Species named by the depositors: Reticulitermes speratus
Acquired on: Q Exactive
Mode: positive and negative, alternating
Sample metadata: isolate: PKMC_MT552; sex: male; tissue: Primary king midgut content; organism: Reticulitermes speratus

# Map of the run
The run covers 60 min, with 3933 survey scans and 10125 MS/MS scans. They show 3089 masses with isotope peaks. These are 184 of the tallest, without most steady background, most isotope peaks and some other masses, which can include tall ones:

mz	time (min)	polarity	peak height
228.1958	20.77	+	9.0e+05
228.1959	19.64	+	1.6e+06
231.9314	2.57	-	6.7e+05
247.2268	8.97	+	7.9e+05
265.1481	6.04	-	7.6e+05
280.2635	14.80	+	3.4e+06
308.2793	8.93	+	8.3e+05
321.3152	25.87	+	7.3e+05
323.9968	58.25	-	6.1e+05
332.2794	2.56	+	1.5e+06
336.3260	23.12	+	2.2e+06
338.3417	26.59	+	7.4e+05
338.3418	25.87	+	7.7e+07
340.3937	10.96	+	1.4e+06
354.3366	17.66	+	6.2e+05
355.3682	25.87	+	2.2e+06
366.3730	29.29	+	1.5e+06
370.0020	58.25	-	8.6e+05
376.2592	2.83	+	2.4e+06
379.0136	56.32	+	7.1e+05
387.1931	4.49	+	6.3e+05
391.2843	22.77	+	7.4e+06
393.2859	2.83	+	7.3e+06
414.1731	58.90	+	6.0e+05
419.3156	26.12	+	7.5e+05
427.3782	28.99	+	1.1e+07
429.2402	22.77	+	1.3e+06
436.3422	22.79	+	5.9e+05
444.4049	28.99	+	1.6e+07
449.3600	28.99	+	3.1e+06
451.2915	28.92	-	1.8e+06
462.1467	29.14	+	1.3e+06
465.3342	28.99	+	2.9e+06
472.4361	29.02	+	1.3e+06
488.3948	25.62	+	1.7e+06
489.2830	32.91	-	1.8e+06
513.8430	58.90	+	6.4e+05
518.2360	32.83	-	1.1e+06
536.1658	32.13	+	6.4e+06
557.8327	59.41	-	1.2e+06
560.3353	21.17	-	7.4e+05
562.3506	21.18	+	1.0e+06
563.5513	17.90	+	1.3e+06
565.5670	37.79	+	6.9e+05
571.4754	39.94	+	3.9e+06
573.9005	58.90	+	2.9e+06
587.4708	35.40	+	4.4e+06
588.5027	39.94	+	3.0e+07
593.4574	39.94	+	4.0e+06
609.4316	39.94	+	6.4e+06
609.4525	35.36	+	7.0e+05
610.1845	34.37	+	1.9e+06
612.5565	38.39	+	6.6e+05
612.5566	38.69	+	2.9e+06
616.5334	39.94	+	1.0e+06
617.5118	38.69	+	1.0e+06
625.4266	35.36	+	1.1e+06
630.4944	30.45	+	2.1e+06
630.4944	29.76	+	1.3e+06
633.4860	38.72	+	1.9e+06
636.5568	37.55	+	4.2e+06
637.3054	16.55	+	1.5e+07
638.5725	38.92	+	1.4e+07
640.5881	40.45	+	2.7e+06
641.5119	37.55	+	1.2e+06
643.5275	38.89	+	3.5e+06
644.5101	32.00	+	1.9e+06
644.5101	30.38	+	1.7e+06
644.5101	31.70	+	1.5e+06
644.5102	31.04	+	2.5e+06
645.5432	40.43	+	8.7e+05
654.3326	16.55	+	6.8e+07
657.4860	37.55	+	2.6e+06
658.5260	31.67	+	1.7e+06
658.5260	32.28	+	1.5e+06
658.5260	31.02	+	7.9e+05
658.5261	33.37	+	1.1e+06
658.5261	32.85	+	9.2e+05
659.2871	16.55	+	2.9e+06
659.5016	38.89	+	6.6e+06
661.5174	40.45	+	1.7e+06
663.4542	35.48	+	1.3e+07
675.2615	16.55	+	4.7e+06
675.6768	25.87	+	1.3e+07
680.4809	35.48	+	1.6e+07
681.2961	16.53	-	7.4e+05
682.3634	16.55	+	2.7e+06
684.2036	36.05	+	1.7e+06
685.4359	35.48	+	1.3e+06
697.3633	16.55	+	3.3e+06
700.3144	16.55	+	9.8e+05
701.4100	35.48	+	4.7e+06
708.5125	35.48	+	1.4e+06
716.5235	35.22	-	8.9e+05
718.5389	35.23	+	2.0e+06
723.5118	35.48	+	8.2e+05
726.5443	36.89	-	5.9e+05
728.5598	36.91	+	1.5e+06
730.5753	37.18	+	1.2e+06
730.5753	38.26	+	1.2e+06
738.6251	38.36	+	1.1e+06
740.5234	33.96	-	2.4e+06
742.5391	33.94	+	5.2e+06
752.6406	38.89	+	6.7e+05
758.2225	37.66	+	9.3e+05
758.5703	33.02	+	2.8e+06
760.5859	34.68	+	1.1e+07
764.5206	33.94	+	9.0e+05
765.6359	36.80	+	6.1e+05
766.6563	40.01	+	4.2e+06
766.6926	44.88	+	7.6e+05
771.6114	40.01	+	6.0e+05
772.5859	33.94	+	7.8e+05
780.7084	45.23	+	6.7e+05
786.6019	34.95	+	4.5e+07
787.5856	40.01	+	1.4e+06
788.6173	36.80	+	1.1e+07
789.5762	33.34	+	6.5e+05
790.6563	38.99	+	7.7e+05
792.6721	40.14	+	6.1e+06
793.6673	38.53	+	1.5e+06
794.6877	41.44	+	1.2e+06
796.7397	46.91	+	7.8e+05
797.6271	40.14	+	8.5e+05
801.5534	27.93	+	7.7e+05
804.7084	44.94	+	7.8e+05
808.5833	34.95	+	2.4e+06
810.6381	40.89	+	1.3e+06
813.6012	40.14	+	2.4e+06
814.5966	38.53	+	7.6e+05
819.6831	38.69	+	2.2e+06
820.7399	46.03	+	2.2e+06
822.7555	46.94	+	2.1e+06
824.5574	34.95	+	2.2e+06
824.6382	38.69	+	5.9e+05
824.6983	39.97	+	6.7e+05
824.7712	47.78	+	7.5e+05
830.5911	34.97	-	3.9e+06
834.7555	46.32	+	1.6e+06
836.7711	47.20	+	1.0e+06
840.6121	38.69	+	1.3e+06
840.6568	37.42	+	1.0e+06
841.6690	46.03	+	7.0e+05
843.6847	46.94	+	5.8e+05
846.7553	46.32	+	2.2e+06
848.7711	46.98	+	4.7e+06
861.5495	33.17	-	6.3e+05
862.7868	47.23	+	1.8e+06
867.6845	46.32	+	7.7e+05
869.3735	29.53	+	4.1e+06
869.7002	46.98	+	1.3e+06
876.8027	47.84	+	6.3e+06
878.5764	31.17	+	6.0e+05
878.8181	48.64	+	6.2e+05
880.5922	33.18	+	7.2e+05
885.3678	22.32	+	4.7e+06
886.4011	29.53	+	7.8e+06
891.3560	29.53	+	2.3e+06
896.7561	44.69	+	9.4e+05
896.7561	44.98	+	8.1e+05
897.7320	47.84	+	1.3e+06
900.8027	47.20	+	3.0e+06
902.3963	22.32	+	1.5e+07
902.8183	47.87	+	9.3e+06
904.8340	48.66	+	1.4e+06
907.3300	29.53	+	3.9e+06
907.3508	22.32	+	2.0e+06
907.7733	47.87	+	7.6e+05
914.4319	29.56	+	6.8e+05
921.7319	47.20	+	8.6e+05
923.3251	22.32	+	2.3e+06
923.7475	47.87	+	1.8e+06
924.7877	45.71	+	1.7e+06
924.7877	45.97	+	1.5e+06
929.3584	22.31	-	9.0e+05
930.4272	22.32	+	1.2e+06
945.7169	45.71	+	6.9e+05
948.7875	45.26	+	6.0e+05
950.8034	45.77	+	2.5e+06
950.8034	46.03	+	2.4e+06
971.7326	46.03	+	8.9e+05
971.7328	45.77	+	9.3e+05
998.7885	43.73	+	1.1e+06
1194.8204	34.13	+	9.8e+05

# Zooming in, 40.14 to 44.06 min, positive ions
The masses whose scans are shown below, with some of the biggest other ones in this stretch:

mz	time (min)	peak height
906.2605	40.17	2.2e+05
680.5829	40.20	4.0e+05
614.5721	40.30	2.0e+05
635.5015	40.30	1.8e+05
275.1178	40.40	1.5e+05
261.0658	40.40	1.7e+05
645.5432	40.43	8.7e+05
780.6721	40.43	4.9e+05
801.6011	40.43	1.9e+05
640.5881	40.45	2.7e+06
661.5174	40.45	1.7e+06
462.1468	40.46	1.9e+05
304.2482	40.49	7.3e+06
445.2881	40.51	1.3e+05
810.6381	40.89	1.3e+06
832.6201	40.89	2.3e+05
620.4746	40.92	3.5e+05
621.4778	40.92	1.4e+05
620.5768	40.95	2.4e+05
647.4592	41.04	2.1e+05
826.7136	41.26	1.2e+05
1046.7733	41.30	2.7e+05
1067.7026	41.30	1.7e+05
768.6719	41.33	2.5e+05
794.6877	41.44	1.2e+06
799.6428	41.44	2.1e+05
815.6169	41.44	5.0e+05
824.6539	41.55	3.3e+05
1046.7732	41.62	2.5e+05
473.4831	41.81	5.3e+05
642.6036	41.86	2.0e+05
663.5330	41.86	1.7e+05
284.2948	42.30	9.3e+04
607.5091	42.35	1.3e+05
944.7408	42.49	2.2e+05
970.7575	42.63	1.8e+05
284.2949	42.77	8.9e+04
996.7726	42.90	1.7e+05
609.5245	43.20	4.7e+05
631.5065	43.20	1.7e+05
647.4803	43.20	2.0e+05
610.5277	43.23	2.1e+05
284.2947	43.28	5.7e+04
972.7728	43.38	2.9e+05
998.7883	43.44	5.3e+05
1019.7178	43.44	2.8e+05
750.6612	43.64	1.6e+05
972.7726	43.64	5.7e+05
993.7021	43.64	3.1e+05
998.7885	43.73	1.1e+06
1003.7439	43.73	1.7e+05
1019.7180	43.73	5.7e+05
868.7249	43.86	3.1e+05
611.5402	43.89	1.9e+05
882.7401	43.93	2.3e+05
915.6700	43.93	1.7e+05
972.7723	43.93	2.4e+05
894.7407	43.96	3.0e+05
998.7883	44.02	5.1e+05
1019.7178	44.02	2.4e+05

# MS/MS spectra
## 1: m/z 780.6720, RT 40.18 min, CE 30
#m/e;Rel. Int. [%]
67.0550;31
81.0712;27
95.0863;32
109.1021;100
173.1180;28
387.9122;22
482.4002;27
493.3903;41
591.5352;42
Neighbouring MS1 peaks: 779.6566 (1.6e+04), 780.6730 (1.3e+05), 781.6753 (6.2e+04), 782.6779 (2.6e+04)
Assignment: Tentative composition C47H90NO7+.
Peaks:
  67.0550 = C5H7+
  95.0863 = C7H11+
  109.1021 = C8H13+
  173.1180 = C9H17O3+
  493.3903 = C30H53O5+
  591.5352 = C38H71O4+

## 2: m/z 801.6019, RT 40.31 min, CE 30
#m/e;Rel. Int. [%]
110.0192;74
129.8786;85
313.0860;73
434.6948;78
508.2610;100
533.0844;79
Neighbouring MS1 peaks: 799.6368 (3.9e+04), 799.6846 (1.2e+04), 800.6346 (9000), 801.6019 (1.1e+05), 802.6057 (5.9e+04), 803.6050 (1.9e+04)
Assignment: The ion is C47H86KO7+. This ion alone may not settle the call. Much of the strong signal is not assigned to this ion.

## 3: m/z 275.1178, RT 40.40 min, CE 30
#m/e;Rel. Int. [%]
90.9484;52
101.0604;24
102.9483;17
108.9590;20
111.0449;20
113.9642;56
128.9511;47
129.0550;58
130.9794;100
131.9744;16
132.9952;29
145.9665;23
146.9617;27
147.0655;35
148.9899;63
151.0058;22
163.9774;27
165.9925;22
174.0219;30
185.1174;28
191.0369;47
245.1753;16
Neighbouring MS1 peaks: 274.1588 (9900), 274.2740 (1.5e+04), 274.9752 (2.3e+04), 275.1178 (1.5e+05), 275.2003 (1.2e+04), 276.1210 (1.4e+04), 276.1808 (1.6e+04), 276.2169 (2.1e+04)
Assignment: Reads as iron adduct ion (FeC11H25NO3+).

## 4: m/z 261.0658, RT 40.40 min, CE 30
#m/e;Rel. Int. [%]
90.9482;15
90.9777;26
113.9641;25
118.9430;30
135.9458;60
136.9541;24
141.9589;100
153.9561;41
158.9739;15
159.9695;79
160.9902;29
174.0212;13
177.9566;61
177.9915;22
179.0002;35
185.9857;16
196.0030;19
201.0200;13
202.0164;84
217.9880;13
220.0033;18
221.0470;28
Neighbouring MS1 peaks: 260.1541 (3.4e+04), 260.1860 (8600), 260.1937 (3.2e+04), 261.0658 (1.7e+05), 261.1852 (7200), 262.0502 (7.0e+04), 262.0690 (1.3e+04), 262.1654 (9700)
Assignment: Reads as iron adduct ion (FeC9H19NO4+).

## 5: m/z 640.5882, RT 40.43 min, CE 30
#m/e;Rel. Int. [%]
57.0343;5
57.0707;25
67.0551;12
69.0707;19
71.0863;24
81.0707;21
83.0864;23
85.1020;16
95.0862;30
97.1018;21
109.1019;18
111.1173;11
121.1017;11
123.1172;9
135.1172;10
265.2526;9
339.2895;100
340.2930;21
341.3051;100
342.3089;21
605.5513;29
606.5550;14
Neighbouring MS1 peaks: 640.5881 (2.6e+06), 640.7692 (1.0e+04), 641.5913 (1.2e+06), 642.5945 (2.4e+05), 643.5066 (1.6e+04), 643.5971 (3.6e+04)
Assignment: [M+NH4]+ of DG 18:0_18:1, C39H74O5 (rule-based lipid annotation).
Peaks:
  57.0343 = C3H5O+
  57.0707 = C4H9+
  67.0551 = C5H7+
  69.0707 = C5H9+
  71.0863 = C5H11+
  81.0707 = C6H9+
  83.0864 = C6H11+
  85.1020 = C6H13+
  95.0862 = C7H11+
  97.1018 = C7H13+
  109.1019 = C8H13+
  111.1173 = C8H15+
  121.1017 = C9H13+
  123.1172 = C9H15+
  135.1172 = C10H15+
  265.2526 = C18H33O+
  339.2895 = C21H39O3+
  341.3051 = C21H41O3+
  605.5513 = C39H73O4+

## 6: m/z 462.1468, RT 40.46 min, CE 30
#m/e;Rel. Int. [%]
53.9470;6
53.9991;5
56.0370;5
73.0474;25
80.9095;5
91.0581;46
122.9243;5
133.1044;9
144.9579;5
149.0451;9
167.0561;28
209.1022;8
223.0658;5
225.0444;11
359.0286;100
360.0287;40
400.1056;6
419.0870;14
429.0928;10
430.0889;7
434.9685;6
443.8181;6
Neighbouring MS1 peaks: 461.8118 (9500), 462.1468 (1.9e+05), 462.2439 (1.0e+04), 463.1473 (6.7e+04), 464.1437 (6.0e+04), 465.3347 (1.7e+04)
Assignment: Likely siloxane background ion.

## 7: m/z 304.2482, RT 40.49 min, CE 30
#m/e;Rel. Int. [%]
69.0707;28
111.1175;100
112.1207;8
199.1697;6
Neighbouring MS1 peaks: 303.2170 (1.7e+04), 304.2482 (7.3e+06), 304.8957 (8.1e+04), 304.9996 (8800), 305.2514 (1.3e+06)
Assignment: Likely 2,2,4-Trimethyl-1,3-pentadienol diisobutyrate, CC(C)C(=O)OCC(C)(C)C(OC(=O)C(C)C)C(C)C (C16H30O4, [M+NH4]+).
Candidates for C16H30O4 [M+NH4]+, with the chance of each:
  2,2,4-Trimethyl-1,3-pentadienol diisobutyrate, CC(C)C(=O)OCC(C)(C)C(OC(=O)C(C)C)C(C)C 87%
  (3-butanoyloxy-2,2,4-trimethylpentyl) butanoate, CCCC(=O)OCC(C)(C)C(OC(=O)CCC)C(C)C 4%
  none of these 9%
Peaks:
  69.0707 = C5H9+
  111.1175 = C8H15+
  199.1697 = C12H23O2+

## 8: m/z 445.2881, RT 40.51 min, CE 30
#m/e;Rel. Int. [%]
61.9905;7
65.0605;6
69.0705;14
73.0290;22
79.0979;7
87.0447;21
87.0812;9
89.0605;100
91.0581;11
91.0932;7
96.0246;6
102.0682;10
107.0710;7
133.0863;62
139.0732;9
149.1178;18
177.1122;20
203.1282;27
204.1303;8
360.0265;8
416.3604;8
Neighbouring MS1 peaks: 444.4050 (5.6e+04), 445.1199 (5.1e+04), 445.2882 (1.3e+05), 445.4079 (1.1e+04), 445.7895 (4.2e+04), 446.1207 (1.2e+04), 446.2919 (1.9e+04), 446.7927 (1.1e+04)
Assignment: Formula: undetermined. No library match.

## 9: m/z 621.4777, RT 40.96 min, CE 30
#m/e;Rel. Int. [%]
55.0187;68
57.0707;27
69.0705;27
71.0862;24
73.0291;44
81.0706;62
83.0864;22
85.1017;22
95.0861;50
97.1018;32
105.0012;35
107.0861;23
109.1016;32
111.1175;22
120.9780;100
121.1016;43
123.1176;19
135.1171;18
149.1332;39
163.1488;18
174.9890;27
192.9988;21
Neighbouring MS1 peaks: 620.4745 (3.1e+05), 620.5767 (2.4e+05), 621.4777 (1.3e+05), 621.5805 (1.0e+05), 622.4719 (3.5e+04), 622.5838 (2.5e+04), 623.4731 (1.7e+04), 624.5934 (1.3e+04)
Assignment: Formula: undetermined. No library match.

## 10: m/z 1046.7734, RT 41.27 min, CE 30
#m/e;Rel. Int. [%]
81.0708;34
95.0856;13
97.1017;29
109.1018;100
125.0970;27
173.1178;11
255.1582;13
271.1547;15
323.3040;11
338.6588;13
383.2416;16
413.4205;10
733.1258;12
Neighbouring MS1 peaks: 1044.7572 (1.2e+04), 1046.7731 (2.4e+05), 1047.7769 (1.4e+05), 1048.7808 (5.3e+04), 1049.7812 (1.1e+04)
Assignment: Formula: undetermined. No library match.

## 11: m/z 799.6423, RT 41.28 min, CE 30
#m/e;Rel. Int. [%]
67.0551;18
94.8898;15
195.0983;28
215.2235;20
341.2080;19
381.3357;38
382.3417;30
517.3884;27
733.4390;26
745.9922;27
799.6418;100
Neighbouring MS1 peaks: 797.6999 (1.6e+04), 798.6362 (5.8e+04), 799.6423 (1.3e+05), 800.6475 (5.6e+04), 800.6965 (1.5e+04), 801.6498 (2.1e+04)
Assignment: The ion is C48H88NaO7+. This ion alone may not settle the call.

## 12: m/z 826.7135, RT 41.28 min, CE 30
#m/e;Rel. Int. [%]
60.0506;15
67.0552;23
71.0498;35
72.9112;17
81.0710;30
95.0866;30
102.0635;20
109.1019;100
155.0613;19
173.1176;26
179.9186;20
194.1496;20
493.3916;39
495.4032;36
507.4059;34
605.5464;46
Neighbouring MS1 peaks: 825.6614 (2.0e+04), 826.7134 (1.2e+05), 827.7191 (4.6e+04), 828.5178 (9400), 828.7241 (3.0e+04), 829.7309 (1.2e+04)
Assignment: Formula: undetermined. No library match.

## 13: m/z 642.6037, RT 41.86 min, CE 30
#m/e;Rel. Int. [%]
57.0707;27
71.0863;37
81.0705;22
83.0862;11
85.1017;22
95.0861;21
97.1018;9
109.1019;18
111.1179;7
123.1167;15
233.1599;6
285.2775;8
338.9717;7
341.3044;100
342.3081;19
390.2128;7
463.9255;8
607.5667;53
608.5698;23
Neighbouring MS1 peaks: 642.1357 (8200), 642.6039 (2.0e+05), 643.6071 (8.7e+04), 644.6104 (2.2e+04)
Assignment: Level 3: DG 18:0_18:0 | C39H76O5 | [M+NH4]+.
Peaks:
  57.0707 = C4H9+
  71.0863 = C5H11+
  81.0705 = C6H9+
  83.0862 = C6H11+
  85.1017 = C6H13+
  95.0861 = C7H11+
  97.1018 = C7H13+
  109.1019 = C8H13+
  111.1179 = C8H15+
  123.1167 = C9H15+
  607.5667 = C39H75O4+

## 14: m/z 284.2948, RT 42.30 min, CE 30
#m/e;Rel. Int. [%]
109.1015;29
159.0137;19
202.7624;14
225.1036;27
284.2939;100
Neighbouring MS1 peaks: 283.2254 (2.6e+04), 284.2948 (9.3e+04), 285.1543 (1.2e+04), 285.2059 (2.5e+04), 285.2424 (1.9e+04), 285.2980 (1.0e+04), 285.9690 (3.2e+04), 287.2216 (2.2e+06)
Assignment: Tentative composition C18H38NO+.

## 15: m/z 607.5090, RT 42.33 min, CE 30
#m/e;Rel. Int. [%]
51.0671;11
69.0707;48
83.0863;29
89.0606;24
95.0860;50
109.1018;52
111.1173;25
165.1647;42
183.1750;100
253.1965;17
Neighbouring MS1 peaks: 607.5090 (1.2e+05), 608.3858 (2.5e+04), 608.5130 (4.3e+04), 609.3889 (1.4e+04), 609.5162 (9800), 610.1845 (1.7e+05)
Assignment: Formula candidates: C41H67O3+, score 0.69. Top candidate: [M+H]+ of C41H66O3. Under C41H67O3+: peaks explained: 253.1965 C19H25+, 183.1750 C12H23O+, 165.1647 C12H21+, 111.1173 C8H15+, 109.1018 C8H13+, 95.0860 C7H11+, 83.0863 C6H11+, 69.0707 C5H9+. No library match.

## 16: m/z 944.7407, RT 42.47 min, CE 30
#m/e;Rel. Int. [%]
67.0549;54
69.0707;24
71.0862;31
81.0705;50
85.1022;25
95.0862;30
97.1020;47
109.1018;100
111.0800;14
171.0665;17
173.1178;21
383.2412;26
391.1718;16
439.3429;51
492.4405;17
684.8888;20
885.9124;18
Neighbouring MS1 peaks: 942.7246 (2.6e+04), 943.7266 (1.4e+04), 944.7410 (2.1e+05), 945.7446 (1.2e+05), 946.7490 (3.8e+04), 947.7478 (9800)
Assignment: Formula: undetermined. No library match.

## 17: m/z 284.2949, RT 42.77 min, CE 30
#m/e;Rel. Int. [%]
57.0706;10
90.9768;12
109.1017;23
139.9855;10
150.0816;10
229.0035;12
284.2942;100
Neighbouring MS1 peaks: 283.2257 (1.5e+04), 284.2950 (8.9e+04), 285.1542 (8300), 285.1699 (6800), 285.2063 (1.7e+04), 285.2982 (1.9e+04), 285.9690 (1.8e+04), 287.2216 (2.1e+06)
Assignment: Tentative composition C18H38NO+.

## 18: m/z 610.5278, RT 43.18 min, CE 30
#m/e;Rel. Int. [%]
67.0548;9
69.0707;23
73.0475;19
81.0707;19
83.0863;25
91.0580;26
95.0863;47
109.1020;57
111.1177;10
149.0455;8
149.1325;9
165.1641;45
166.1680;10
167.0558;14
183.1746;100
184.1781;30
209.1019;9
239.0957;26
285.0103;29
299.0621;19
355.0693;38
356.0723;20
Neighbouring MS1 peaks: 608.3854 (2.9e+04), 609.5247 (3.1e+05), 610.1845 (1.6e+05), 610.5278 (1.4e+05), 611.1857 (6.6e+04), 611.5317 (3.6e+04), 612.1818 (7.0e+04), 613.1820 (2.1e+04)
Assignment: Formula: undetermined. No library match. The spectrum may be mixed.

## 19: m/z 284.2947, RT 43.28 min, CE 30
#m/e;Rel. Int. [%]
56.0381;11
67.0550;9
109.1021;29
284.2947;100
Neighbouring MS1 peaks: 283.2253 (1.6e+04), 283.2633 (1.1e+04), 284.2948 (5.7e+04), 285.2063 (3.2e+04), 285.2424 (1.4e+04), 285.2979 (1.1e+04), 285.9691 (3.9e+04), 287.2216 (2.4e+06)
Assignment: The ion is C18H38NO+.
Peaks:
  67.0550 = C5H7+
  109.1021 = C8H13+
  284.2947 = C18H38NO+ precursor

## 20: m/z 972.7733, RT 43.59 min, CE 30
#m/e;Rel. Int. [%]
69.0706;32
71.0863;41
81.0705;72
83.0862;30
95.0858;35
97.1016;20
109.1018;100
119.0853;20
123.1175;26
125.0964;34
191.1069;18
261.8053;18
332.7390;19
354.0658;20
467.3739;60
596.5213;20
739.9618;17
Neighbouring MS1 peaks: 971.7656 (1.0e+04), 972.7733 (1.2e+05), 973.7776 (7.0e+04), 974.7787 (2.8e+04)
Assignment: Formula: undetermined. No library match.

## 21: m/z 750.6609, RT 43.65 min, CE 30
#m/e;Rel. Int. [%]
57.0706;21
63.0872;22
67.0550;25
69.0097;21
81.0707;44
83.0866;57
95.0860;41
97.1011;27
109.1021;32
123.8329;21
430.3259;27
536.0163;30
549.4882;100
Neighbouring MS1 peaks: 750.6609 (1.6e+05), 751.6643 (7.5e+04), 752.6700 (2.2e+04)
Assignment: Tentative composition C46H88NO6+.
Peaks:
  57.0706 = C4H9+
  67.0550 = C5H7+
  81.0707 = C6H9+
  83.0866 = C6H11+
  95.0860 = C7H11+
  97.1011 = C7H13+
  109.1021 = C8H13+
  549.4882 = C35H65O4+

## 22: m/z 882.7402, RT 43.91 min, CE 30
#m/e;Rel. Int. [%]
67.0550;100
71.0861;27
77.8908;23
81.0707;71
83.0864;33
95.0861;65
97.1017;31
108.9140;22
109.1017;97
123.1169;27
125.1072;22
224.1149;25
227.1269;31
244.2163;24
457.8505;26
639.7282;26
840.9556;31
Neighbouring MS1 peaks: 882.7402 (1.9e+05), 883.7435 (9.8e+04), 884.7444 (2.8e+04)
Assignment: Formula: undetermined. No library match.

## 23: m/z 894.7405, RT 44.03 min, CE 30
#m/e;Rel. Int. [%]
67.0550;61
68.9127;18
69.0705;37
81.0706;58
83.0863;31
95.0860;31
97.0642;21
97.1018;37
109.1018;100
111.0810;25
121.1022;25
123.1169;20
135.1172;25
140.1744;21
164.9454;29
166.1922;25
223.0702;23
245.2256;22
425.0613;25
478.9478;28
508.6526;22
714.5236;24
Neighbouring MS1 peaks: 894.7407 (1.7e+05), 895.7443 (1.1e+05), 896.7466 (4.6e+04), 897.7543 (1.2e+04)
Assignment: Formula: undetermined. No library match.

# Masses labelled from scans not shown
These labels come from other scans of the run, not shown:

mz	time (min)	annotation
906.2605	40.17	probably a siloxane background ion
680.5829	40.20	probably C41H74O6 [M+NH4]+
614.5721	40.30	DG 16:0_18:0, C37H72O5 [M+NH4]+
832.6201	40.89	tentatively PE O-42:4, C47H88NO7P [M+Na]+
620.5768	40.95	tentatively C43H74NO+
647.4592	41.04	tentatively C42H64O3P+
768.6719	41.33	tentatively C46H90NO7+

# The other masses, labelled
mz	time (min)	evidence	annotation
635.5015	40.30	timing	probably [M+K]+ of the molecule that gives 614.5721 (DG 16:0_18:0)
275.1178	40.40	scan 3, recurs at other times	probably an iron adduct ion (perhaps background, or a peak's tail)
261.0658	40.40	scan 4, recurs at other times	probably an iron adduct ion (perhaps background, or a peak's tail)
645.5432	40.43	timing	probably [M+Na]+ of the molecule that gives 640.5881 (DG 18:0_18:1)
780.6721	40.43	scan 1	tentatively C47H90NO7+
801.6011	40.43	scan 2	probably C47H86KO7+ (the spectrum may be mixed)
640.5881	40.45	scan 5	DG 18:0_18:1, C39H74O5 [M+NH4]+
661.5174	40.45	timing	probably [M+K]+ of the molecule that gives 640.5881 (DG 18:0_18:1)
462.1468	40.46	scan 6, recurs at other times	probably a siloxane background ion (perhaps background, or a peak's tail)
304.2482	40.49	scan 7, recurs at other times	likely 2,2,4-Trimethyl-1,3-pentadienol diisobutyrate, C16H30O4 [M+NH4]+, usually a lab contaminant (perhaps background, or a peak's tail)
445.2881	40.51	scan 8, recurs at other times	unknown (perhaps background, or a peak's tail)
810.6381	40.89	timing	probably [M+H]+ of the molecule that gives 832.6201 (tentatively PE O-42:4)
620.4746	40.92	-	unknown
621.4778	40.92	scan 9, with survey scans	probably an isotope peak of 620.4746
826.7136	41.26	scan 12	unknown
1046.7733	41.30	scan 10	unknown
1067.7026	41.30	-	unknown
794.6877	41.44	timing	probably [M+NH4]+ of the molecule that gives 799.6428 (C48H88O7)
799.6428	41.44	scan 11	probably C48H88NaO7+, which with 794.6877 and 815.6169 fits [M+Na]+ of C48H88O7
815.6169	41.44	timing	probably [M+K]+ of the molecule that gives 799.6428 (C48H88O7)
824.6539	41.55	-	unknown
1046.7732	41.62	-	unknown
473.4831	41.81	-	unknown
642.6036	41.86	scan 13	DG 18:0_18:0, C39H76O5 [M+NH4]+
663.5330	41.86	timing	probably [M+K]+ of the molecule that gives 642.6036 (DG 18:0_18:0)
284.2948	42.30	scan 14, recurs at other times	tentatively C18H38NO+ (perhaps background, or a peak's tail)
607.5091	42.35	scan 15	unknown
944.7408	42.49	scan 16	unknown
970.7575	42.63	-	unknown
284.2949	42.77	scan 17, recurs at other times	tentatively C18H38NO+ (perhaps background, or a peak's tail)
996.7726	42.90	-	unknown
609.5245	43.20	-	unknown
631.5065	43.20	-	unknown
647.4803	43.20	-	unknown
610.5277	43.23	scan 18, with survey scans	probably an isotope peak of 609.5245
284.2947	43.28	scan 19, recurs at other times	C18H38NO+ (perhaps background, or a peak's tail)
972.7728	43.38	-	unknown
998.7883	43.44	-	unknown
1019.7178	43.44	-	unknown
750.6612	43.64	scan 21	tentatively C46H88NO6+
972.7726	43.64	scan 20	unknown
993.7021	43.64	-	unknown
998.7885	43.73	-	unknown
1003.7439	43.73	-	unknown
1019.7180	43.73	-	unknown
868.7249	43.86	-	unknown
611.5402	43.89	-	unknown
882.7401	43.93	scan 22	unknown
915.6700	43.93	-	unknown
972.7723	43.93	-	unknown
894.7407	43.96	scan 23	unknown
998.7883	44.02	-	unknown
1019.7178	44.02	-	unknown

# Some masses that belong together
- At 40.30 min, 2 masses probably come from one molecule, DG 16:0_18:0 (C37H72O5): 614.5721 [M+NH4]+ and 635.5015 [M+K]+.
- At 40.45 min, 3 masses probably come from one molecule, DG 18:0_18:1 (C39H74O5): 640.5881 [M+NH4]+, 645.5432 [M+Na]+ and 661.5174 [M+K]+.
- At 40.89 min, 2 masses probably come from one molecule, tentatively PE O-42:4 (C47H88NO7P): 832.6201 [M+Na]+ and 810.6381 [M+H]+.
- At 41.44 min, 3 masses probably come from one molecule, C48H88O7: 799.6428 [M+Na]+, 794.6877 [M+NH4]+ and 815.6169 [M+K]+.
- At 41.86 min, 2 masses probably come from one molecule, DG 18:0_18:0 (C39H76O5): 642.6036 [M+NH4]+ and 663.5330 [M+K]+.